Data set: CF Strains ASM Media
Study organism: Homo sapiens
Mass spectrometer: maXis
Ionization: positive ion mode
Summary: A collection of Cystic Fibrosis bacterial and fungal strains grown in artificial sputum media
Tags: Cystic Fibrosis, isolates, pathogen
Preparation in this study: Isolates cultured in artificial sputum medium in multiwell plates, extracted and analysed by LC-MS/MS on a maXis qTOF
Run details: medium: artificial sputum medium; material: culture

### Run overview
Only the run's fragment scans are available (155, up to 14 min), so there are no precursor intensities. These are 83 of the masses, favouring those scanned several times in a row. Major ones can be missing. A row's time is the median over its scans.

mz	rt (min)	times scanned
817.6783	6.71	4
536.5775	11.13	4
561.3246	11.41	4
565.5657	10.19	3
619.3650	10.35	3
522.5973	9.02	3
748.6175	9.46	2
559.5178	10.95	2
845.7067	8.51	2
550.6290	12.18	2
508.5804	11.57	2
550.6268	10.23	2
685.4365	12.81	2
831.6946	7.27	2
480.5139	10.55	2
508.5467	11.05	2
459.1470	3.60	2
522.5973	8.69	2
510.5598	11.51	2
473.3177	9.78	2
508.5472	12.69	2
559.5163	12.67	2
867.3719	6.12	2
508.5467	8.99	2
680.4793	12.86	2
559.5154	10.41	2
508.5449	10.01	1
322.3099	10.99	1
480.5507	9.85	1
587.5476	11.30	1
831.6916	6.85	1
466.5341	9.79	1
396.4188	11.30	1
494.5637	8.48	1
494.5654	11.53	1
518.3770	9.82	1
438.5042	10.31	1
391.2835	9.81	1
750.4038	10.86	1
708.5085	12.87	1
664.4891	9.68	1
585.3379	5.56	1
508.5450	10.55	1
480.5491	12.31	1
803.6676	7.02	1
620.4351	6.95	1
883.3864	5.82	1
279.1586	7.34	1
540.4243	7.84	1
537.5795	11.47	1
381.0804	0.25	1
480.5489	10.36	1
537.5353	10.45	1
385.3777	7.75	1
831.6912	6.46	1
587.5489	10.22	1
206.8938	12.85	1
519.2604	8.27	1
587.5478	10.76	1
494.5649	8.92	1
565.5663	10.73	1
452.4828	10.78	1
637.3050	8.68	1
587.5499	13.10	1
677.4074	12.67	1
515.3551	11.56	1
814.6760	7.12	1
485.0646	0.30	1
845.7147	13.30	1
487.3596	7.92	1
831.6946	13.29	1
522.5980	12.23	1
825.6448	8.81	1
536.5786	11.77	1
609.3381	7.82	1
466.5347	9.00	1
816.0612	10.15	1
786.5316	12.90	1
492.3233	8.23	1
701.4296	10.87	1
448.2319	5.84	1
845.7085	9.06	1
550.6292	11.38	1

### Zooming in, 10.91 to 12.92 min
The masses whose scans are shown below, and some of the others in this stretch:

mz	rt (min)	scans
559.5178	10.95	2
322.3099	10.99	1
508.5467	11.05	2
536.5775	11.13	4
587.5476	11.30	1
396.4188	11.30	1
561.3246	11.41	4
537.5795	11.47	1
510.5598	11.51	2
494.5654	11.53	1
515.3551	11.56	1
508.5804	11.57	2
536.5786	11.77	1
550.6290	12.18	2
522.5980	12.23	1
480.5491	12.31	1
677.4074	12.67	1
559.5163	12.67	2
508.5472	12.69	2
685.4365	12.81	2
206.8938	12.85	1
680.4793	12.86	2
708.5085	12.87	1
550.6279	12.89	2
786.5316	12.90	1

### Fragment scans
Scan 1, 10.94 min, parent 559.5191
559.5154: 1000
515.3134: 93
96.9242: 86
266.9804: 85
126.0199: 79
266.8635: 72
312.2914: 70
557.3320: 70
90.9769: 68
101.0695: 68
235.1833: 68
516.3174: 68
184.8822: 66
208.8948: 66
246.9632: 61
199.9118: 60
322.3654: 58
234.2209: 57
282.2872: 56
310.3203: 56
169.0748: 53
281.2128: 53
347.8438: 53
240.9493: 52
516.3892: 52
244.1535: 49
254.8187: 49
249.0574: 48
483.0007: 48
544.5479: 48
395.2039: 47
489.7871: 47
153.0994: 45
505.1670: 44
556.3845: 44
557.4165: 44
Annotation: Tentative composition C34H68N2NaO2+. This ion alone may not settle the call.

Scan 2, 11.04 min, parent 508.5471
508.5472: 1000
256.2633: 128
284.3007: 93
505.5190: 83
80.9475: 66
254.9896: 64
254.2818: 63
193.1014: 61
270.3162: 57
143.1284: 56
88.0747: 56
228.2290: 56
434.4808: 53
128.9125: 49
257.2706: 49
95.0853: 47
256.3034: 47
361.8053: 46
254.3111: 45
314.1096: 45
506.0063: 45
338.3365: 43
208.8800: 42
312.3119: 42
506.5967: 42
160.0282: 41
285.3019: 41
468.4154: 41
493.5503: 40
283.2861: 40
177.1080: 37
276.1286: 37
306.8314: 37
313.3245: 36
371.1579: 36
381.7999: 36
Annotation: Tentative composition C34H70NO+. This scan alone may not settle the call.

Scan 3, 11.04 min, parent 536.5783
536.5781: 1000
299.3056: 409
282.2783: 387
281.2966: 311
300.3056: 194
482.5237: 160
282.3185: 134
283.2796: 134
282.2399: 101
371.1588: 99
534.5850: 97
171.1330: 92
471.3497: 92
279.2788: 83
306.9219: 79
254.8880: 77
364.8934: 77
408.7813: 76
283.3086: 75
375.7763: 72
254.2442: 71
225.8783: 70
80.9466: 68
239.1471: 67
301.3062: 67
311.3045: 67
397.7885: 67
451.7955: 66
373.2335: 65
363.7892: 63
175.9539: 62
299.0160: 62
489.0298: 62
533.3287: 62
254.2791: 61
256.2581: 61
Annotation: Tentative composition C36H74NO+. This scan alone may not settle the call.

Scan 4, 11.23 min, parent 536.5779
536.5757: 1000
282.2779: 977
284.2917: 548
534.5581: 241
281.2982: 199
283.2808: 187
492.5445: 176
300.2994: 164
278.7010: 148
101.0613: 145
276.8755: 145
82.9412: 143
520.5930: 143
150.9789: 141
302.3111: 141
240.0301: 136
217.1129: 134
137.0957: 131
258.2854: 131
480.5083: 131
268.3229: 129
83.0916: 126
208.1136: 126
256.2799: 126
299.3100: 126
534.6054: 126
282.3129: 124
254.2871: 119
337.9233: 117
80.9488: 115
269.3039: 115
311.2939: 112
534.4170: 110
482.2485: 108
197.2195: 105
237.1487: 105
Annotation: Tentative composition C36H74NO+. Some main peaks are unassigned, so the spectrum may be mixed.

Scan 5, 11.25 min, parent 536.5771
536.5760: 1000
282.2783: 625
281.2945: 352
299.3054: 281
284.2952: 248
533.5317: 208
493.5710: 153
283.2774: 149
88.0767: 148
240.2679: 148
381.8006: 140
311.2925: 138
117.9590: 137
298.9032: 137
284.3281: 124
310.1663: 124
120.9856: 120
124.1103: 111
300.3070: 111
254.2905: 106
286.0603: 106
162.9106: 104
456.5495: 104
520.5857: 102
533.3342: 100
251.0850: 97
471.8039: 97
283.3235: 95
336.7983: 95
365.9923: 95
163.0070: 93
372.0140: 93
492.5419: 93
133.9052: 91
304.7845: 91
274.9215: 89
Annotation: Losses from the precursor: HNCO to 493.5710. By mass alone: 88.0767 C4H10NO+. Formula: undetermined. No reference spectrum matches.

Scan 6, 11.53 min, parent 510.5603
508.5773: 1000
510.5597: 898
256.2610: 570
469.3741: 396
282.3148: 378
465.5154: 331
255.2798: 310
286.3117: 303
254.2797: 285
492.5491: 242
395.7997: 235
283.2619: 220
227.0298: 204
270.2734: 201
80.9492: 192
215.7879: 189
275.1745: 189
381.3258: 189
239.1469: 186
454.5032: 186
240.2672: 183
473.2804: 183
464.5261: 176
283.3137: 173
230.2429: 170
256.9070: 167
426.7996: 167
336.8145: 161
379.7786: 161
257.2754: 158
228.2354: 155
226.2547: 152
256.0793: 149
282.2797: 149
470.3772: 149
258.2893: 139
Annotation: Tentative composition C34H72NO+. Some main peaks are unassigned, so the spectrum may be mixed.

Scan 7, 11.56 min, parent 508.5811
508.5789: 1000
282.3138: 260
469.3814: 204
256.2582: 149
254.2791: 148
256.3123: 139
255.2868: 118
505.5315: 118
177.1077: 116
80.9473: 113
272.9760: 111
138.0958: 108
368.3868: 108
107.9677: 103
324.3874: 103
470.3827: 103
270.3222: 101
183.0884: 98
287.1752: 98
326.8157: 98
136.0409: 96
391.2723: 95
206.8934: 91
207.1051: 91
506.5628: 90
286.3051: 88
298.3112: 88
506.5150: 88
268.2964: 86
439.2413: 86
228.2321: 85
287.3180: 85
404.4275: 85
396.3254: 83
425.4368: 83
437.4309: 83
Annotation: Tentative composition C35H74N+. Some main peaks are unassigned, so the spectrum may be mixed.

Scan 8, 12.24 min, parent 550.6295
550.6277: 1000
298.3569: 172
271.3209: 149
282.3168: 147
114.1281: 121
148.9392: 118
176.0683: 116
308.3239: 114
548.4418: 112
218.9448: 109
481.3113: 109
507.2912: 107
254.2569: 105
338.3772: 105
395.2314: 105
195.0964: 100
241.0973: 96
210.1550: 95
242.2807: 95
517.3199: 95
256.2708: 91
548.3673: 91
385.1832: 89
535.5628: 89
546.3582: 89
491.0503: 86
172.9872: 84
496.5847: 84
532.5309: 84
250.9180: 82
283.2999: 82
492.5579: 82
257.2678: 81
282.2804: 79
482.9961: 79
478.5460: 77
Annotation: Tentative composition C38H80N+.

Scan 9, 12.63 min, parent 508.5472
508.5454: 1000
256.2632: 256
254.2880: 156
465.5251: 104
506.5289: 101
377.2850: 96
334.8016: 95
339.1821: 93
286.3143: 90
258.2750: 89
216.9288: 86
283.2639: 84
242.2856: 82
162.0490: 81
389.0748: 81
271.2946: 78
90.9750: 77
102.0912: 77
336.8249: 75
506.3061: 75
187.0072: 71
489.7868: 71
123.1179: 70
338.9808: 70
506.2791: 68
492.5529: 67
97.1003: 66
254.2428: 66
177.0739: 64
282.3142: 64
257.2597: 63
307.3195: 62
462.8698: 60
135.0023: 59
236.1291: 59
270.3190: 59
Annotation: Tentative composition C34H70NO+. This scan alone may not settle the call.

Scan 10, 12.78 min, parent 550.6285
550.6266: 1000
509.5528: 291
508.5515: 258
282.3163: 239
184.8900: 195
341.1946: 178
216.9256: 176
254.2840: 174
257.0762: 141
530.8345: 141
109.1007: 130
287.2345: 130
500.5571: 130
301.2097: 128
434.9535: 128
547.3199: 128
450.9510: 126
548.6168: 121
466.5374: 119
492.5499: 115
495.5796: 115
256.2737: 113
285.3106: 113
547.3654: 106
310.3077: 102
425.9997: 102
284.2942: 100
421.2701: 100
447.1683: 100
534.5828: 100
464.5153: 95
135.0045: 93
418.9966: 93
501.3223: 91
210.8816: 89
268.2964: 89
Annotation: Tentative composition C38H80N+. Some main peaks are unassigned, so the spectrum may be mixed.

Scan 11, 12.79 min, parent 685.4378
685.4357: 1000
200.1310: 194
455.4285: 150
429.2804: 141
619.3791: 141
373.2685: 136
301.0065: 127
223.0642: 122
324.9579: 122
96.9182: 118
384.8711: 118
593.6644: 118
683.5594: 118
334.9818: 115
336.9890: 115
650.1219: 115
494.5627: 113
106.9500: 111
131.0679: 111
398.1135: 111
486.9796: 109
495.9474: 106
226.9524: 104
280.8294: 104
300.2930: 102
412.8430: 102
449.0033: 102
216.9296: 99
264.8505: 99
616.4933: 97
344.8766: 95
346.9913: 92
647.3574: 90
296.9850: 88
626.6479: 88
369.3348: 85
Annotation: Composition C42H63NaO4P+; not identified further. This ion alone may not settle the call. Some main peaks are unassigned, so the spectrum may be mixed.

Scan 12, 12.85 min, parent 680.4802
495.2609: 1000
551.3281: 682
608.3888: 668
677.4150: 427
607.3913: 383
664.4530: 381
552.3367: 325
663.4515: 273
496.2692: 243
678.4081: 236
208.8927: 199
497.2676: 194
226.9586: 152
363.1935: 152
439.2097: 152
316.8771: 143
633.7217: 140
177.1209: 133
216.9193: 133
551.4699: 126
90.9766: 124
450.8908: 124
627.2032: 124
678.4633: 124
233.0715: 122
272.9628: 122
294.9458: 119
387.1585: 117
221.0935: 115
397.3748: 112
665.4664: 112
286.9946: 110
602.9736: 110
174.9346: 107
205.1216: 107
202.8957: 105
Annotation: Tentative composition C42H67NO4P+.

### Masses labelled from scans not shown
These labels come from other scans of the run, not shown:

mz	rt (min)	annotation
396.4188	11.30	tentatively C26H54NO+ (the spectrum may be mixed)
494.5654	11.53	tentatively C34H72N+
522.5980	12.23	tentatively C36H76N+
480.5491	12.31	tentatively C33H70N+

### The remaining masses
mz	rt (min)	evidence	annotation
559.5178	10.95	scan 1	tentatively C34H68N2NaO2+
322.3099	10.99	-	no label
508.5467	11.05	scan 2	tentatively C34H70NO+
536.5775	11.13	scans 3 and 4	tentatively C36H74NO+
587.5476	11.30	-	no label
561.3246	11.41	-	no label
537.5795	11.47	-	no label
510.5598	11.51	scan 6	tentatively C34H72NO+ (the spectrum may be mixed)
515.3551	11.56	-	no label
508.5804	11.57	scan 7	tentatively C35H74N+ (the spectrum may be mixed)
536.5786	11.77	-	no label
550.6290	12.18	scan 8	tentatively C38H80N+
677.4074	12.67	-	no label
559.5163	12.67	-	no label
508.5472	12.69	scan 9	tentatively C34H70NO+
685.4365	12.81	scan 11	probably C42H63NaO4P+ (the spectrum may be mixed)
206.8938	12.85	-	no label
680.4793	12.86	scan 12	tentatively C42H67NO4P+
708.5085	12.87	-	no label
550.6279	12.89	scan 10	tentatively C38H80N+ (the spectrum may be mixed)
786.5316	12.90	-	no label